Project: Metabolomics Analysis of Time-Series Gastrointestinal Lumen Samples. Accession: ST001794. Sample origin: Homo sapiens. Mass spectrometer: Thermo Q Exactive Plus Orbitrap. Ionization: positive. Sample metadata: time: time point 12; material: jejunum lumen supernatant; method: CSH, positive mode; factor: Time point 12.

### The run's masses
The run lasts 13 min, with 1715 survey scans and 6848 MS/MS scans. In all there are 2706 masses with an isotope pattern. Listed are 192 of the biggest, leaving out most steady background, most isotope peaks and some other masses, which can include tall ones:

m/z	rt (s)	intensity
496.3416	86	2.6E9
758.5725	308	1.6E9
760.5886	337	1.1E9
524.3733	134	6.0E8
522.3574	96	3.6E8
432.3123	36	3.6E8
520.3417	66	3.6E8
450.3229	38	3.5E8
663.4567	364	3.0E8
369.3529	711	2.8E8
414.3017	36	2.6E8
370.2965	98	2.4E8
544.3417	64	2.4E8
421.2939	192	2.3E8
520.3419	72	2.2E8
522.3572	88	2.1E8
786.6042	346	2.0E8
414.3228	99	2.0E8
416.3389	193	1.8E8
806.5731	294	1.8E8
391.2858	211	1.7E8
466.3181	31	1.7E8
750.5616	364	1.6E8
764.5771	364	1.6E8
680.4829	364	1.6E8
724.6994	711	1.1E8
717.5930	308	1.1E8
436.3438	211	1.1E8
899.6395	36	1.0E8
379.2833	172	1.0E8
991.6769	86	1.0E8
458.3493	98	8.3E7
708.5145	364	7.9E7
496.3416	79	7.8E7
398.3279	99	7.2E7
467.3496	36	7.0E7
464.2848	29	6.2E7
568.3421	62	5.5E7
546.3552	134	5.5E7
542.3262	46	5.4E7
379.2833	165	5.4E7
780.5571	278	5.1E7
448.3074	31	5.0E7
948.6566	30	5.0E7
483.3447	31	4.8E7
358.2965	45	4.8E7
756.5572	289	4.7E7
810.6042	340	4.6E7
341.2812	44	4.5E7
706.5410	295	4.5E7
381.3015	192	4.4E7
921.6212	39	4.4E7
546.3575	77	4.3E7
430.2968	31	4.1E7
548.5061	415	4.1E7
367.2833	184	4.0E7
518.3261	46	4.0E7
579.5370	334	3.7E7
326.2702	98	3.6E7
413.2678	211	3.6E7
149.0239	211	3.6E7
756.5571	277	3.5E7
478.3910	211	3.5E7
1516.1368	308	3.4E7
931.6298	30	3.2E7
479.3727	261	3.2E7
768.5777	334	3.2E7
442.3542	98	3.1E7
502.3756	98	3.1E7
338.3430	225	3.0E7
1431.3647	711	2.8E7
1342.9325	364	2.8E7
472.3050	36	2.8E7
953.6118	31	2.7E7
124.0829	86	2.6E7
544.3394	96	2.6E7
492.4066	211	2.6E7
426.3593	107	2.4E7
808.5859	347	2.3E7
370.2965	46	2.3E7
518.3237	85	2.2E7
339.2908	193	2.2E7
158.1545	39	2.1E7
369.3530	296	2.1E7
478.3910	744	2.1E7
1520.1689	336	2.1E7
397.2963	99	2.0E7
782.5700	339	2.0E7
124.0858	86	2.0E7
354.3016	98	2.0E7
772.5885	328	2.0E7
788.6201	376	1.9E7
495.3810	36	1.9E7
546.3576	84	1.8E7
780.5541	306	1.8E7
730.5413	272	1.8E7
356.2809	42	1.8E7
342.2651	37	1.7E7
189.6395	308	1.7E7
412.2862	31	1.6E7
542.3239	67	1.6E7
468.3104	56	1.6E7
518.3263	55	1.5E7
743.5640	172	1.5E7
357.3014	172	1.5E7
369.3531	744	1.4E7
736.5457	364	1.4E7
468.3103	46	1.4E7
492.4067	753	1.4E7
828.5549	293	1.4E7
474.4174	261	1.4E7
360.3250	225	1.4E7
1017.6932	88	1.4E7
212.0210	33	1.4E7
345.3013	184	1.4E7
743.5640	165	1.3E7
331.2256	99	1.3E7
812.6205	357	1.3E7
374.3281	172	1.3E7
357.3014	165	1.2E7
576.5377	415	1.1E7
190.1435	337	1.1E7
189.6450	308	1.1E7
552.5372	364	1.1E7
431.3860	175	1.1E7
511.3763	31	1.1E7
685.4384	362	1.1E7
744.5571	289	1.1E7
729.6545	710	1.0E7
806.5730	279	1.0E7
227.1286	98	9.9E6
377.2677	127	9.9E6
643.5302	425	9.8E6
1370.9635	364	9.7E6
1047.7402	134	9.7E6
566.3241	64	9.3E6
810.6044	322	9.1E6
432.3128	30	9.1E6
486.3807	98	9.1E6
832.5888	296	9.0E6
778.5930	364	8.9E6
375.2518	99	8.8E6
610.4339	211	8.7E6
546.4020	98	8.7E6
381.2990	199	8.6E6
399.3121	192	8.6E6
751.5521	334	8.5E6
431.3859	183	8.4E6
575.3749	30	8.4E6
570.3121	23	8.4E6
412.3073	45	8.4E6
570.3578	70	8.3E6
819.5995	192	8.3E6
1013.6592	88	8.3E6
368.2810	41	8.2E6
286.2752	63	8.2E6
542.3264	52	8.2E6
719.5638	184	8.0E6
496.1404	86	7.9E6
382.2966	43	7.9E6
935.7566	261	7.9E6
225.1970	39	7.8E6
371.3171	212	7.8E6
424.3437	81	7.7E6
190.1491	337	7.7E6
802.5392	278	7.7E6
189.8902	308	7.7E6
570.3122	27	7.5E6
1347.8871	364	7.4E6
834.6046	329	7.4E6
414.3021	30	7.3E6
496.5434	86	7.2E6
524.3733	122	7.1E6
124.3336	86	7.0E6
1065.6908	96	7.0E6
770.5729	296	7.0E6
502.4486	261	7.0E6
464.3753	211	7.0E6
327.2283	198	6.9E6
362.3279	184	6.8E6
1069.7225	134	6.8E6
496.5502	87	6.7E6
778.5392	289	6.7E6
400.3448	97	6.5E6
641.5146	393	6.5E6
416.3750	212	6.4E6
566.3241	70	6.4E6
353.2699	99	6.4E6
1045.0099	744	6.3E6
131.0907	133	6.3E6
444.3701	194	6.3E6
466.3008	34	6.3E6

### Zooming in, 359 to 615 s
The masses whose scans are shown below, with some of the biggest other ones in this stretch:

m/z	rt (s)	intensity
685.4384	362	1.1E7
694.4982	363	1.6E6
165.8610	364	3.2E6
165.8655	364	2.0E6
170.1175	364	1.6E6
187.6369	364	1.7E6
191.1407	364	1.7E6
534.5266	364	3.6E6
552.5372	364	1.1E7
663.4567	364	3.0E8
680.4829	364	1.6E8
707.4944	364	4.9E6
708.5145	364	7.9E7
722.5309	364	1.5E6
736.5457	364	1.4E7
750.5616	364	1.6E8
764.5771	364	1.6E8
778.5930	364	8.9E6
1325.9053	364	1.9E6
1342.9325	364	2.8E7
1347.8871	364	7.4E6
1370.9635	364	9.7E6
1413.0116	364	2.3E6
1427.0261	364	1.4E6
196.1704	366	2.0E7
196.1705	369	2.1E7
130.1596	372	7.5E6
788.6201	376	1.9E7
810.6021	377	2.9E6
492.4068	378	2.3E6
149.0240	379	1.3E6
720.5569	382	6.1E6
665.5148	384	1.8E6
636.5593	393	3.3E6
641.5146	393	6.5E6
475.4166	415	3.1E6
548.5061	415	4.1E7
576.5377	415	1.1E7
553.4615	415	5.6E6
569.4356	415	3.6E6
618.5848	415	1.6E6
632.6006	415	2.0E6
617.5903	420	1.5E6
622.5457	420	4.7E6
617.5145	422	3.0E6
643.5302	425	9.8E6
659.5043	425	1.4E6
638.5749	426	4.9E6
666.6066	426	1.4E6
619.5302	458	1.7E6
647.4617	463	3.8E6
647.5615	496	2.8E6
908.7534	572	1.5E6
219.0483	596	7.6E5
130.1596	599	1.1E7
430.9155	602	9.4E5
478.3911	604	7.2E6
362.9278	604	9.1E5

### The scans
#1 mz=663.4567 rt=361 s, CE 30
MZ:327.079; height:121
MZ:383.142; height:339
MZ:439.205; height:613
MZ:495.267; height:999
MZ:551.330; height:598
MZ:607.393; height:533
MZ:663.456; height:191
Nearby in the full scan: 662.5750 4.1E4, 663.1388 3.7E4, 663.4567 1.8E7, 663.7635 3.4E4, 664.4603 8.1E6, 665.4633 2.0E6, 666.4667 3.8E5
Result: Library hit: Tris(2,4-di-tert-butylphenyl)phosphate; C42H63O4P; [M+H]+; CC(C)(C)c1cc(C(C)(C)C)ccc1OP(=O)(Oc1ccc(C(C)(C)C)cc1C(C)(C)C)Oc1ccc(C(C)(C)C)cc1C(C)(C)C.
Fragment ions:
  663.456: precursor
  607.393: C38H56O4P+ (loss of C4H8)
  551.330: C34H48O4P+
  495.267: C30H40O4P+
  439.205: C26H32O4P+
  383.142: C22H24O4P+

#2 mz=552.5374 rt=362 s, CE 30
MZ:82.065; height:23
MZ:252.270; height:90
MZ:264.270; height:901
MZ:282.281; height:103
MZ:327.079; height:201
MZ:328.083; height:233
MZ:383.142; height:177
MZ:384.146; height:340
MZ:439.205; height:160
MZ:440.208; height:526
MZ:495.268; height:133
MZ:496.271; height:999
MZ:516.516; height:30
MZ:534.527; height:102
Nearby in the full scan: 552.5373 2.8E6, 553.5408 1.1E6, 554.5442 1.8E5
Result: Level 3: Cer 18:1;O2/17:0 | C35H69NO3 | [M+H]+.
Fragment ions:
  534.527: C35H68NO2+ (loss of H2O)
  282.281: C18H36NO+
  264.270: C18H34N+
  252.270: C17H34N+

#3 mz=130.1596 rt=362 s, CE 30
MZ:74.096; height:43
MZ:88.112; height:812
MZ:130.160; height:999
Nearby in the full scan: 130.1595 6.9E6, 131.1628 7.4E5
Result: Composition C8H20N+; not identified further. Estimated probability 1.00. Class: Organonitrogen compounds.
Fragment ions:
  130.160: precursor
  88.112: C5H14N+ (loss of C3H6)
  74.096: C4H12N+ (loss of C4H8)

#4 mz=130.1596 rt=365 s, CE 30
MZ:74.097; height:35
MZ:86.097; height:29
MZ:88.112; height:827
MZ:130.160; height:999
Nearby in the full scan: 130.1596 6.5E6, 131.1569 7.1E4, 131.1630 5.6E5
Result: Composition C8H20N+; not identified further. Estimated probability 1.00.
Fragment ions:
  130.160: precursor
  88.112: C5H14N+ (loss of C3H6)
  74.097: C4H12N+ (loss of C4H8)

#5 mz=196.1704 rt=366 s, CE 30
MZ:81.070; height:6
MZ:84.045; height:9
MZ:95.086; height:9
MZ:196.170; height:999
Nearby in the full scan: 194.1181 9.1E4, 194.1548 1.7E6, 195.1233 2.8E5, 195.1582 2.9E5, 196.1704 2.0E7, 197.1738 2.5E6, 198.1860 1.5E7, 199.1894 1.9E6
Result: Composition C12H22NO+; not identified further. Estimated probability 1.00.
Fragment ions:
  196.170: precursor
  95.086: C7H11+
  84.045: C4H6NO+
  81.070: C6H9+

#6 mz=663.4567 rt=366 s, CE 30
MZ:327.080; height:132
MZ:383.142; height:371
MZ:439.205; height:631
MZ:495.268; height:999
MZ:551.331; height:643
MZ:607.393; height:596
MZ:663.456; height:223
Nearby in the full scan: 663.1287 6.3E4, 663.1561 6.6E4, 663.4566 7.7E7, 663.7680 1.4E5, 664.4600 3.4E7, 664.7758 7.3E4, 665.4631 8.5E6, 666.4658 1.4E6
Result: [M+H]+, C42H63O4P, O(c1ccc(C(C)(C)C)cc1C(C)(C)C)P(=O)(Oc1ccc(C(C)(C)C)cc1C(C)(C)C)Oc1ccc(C(C)(C)C)cc1C(C)(C)C, Tris(2,4-di-tert-butylphenyl)phosphate [level 2] No standard was run, so an isomer is possible.
Fragment ions:
  663.456: precursor
  607.393: C38H56O4P+ (loss of C4H8)
  551.331: C34H48O4P+
  495.268: C30H40O4P+
  439.205: C26H32O4P+
  383.142: C22H24O4P+

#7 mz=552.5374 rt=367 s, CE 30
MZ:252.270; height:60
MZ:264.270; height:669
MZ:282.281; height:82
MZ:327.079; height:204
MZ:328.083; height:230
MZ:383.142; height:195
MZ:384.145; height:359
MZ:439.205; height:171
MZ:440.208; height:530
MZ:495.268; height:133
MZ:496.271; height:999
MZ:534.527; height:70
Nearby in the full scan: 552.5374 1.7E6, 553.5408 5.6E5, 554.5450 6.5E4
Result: Fragments are those of a ceramide. Mass fits Cer 18:1;O2/17:0, C35H69NO3, as [M+H]+.
Fragment ions:
  534.527: C35H68NO2+ (loss of H2O)
  264.270: C18H34N+
  252.270: C17H34N+

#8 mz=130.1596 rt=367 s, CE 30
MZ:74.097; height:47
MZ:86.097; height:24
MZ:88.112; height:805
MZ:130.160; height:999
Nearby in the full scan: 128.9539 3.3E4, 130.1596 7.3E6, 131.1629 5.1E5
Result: Composition C8H20N+; not identified further. Estimated probability 1.00.
Fragment ions:
  130.160: precursor
  88.112: C5H14N+ (loss of C3H6)
  74.097: C4H12N+ (loss of C4H8)

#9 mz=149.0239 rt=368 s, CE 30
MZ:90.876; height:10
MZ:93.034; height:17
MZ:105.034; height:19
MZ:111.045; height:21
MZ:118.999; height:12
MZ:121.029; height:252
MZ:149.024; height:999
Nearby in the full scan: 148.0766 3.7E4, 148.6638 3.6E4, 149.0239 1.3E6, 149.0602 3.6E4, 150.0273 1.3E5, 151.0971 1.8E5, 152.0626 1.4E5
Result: Composition C8H5O3+; not identified further. Estimated probability 1.00.
Fragment ions:
  149.024: precursor
  121.029: C7H5O2+ (loss of CO)
  105.034: C7H5O+ (loss of CO2)
  93.034: C6H5O+ (loss of C2O2)

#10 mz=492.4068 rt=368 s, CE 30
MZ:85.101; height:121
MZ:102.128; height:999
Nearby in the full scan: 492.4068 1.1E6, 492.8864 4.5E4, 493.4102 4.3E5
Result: Tentative composition C30H54NO4+. Estimated probability 0.82.
Fragment ions:
  102.128: C6H16N+
  85.101: C6H13+

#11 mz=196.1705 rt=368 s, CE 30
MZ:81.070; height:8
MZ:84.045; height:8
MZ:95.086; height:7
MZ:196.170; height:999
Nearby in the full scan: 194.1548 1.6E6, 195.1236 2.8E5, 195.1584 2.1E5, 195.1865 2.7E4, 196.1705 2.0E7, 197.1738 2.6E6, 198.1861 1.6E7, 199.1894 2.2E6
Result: Composition C12H22NO+; not identified further. Estimated probability 1.00.
Fragment ions:
  196.170: precursor
  95.086: C7H11+
  84.045: C4H6NO+
  81.070: C6H9+

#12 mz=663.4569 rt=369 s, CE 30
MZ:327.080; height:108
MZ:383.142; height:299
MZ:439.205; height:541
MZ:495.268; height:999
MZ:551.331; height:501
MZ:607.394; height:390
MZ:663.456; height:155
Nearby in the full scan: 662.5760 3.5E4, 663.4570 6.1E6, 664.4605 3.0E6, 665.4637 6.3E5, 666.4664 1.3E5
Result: [M+H]+ of Tris(2,4-di-tert-butylphenyl)phosphate (C42H63O4P); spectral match. CC(C)(C)c1ccc(OP(=O)(Oc2ccc(C(C)(C)C)cc2C(C)(C)C)Oc2ccc(C(C)(C)C)cc2C(C)(C)C)c(C(C)(C)C)c1.
Fragment ions:
  663.456: precursor
  607.394: C38H56O4P+ (loss of C4H8)
  551.331: C34H48O4P+
  495.268: C30H40O4P+
  439.205: C26H32O4P+
  383.142: C22H24O4P+

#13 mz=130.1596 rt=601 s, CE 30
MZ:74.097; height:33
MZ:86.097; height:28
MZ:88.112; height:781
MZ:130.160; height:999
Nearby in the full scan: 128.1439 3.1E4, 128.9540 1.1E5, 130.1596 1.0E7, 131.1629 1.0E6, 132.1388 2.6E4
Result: Composition C8H20N+; not identified further. Estimated probability 1.00.
Fragment ions:
  130.160: precursor
  88.112: C5H14N+ (loss of C3H6)
  74.097: C4H12N+ (loss of C4H8)

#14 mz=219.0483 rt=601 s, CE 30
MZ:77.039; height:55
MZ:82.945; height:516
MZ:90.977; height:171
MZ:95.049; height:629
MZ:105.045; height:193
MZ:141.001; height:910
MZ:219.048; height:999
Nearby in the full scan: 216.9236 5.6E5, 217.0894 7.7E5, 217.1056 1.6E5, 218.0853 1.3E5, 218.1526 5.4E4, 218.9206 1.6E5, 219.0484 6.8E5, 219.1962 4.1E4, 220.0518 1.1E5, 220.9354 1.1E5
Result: Diphenylsulfone, O=S(=O)(c1ccccc1)c1ccccc1; C12H10O2S, [M+H]+. No standard was run. Estimated probability 0.91.
Fragment ions:
  219.048: precursor
  141.001: C6H5O2S+ (piece *S(=O)(=O)c1ccccc1)
  95.049: C6H7O+
  77.039: C6H5+ phenyl
Structure candidates for C12H10O2S [M+H]+, most likely first:
  Diphenylsulfone, O=S(=O)(c1ccccc1)c1ccccc1, p=0.91
  other, p=0.09

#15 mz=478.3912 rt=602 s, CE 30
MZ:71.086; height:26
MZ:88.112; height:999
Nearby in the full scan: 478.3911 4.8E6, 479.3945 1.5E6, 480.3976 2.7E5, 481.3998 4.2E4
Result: Composition C29H52NO4+; not identified further. Estimated probability 0.94.
Fragment ions:
  88.112: C5H14N+

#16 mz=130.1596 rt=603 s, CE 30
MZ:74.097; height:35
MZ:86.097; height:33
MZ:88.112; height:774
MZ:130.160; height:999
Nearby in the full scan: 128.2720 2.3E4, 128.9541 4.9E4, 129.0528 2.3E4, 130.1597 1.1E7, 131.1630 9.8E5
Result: Composition C8H20N+; not identified further. Estimated probability 1.00. Class: Organonitrogen compounds.
Fragment ions:
  130.160: precursor
  88.112: C5H14N+ (loss of C3H6)
  86.097: C5H12N+ (loss of C3H8)
  74.097: C4H12N+ (loss of C4H8)

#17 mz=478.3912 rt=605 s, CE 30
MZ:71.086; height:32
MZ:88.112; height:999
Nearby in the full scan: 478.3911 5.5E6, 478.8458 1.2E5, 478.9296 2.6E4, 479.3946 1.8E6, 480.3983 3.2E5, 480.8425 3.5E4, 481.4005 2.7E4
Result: Tentative composition C29H52NO4+. Estimated probability 0.81.
Fragment ions:
  88.112: C5H14N+

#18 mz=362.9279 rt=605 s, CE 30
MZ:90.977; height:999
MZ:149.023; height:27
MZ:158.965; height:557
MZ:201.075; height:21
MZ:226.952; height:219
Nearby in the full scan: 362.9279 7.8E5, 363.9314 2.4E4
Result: Likely salt cluster ion. Estimated probability 0.94.

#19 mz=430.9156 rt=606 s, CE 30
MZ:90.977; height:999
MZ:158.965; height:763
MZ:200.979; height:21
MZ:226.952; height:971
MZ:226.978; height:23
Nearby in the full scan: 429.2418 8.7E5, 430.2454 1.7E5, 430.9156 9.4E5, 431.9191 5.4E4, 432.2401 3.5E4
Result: Likely salt cluster ion. Estimated probability 0.84.

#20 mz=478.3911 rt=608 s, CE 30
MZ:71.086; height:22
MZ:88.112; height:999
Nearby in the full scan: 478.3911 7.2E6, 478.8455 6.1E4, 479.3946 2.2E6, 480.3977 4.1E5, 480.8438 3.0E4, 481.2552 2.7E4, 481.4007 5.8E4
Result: Tentative composition C29H52NO4+. Estimated probability 0.81.
Fragment ions:
  88.112: C5H14N+

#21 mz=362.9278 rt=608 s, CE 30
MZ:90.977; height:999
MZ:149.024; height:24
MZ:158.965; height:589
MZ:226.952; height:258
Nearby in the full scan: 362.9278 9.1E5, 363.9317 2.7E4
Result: Likely salt cluster ion. Estimated probability 0.80.

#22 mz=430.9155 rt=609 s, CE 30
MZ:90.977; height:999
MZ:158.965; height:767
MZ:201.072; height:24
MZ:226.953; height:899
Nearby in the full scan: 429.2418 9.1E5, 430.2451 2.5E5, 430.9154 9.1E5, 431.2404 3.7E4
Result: Likely salt cluster ion. Estimated probability 0.84.

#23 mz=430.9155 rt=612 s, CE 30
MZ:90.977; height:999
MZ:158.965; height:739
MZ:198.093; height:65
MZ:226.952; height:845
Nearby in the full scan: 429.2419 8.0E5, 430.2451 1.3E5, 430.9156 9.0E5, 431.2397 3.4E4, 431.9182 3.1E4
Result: Likely salt cluster ion. Estimated probability 0.84.

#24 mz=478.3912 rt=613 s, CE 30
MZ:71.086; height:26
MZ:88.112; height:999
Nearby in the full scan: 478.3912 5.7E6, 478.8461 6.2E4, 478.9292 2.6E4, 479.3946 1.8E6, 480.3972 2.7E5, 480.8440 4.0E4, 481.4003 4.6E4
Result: Tentative composition C29H52NO4+. Estimated probability 0.81.
Fragment ions:
  88.112: C5H14N+

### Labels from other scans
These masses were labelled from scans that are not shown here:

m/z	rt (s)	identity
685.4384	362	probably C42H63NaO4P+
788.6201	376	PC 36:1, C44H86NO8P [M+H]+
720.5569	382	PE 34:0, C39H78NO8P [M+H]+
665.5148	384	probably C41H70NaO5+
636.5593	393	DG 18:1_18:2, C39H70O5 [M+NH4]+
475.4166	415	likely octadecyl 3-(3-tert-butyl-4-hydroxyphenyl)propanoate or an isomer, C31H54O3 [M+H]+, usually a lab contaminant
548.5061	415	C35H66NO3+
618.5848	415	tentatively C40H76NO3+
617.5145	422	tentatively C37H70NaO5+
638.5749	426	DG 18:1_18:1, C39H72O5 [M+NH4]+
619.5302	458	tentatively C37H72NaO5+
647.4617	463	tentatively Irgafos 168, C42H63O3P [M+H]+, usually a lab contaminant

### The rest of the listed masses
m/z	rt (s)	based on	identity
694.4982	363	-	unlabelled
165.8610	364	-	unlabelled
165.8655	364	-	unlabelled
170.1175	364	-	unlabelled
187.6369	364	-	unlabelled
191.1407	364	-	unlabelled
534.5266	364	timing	probably [M+H-H2O]+ of the molecule that gives 552.5372 (Cer 18:1;O2/17:0)
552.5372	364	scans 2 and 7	Cer 18:1;O2/17:0, C35H69NO3 [M+H]+
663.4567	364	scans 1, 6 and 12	putatively Tris(2,4-di-tert-butylphenyl)phosphate, C42H63O4P [M+H]+, usually a lab contaminant
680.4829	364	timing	probably [M+NH4]+ of the molecule that gives 663.4567 (putatively Tris(2,4-di-tert-butylphenyl)phosphate), usually a lab contaminant
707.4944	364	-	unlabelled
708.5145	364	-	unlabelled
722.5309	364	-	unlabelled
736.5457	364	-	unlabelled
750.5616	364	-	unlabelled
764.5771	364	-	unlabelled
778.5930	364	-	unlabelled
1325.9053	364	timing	probably [2M+H]+ of the molecule that gives 663.4567 (putatively Tris(2,4-di-tert-butylphenyl)phosphate), usually a lab contaminant
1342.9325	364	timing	probably [2M+NH4]+ of the molecule that gives 663.4567 (putatively Tris(2,4-di-tert-butylphenyl)phosphate), usually a lab contaminant
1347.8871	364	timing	probably [2M+Na]+ of the molecule that gives 663.4567 (putatively Tris(2,4-di-tert-butylphenyl)phosphate), usually a lab contaminant
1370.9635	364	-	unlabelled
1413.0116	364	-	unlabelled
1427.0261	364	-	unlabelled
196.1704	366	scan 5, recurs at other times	C12H22NO+ (perhaps background, or a peak's tail)
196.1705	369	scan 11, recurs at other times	C12H22NO+ (perhaps background, or a peak's tail)
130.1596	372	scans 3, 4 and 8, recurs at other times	C8H20N+ (perhaps background, or a peak's tail)
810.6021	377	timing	probably [M+Na]+ of the molecule that gives 788.6201 (PC 36:1)
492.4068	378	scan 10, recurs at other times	tentatively C30H54NO4+ (perhaps background, or a peak's tail)
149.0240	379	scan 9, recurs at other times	C8H5O3+ (perhaps background, or a peak's tail)
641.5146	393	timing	probably [M+Na]+ of the molecule that gives 636.5593 (DG 18:1_18:2)
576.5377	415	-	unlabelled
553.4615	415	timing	probably [M+Na]+ of the molecule that gives 548.5061 (C35H62O3)
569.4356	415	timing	probably [M+K]+ of the molecule that gives 548.5061 (C35H62O3)
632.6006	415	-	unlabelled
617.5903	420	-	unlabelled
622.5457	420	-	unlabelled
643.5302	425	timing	probably [M+Na]+ of the molecule that gives 638.5749 (DG 18:1_18:1)
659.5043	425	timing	probably [M+K]+ of the molecule that gives 638.5749 (DG 18:1_18:1)
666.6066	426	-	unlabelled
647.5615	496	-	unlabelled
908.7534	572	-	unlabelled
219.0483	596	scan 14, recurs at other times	Diphenylsulfone, C12H10O2S [M+H]+, usually a lab contaminant (perhaps background, or a peak's tail)
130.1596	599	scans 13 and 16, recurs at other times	C8H20N+ (perhaps background, or a peak's tail)
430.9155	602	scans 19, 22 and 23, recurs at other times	probably a salt cluster ion (perhaps background, or a peak's tail)
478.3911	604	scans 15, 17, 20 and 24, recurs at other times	C29H52NO4+ (perhaps background, or a peak's tail)
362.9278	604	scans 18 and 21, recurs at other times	probably a salt cluster ion (perhaps background, or a peak's tail)

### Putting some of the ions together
- At 364 s, 5 masses probably come from one molecule, putatively Tris(2,4-di-tert-butylphenyl)phosphate (C42H63O4P), usually a lab contaminant: 663.4567 [M+H]+, 680.4829 [M+NH4]+, 1325.9053 [2M+H]+, 1347.8871 [2M+Na]+ and 1342.9325 [2M+NH4]+.
- At 364 s, 2 masses probably come from one molecule, Cer 18:1;O2/17:0 (C35H69NO3): 552.5372 [M+H]+ and 534.5266 [M+H-H2O]+.
- At 376 s, 2 masses probably come from one molecule, PC 36:1 (C44H86NO8P): 788.6201 [M+H]+ and 810.6021 [M+Na]+.
- At 393 s, 2 masses probably come from one molecule, DG 18:1_18:2 (C39H70O5): 636.5593 [M+NH4]+ and 641.5146 [M+Na]+.
- At 415 s, 3 masses probably come from one molecule, C35H62O3: 548.5061 [M+NH4]+, 553.4615 [M+Na]+ and 569.4356 [M+K]+.
- At 426 s, 3 masses probably come from one molecule, DG 18:1_18:1 (C39H72O5): 638.5749 [M+NH4]+, 643.5302 [M+Na]+ and 659.5043 [M+K]+.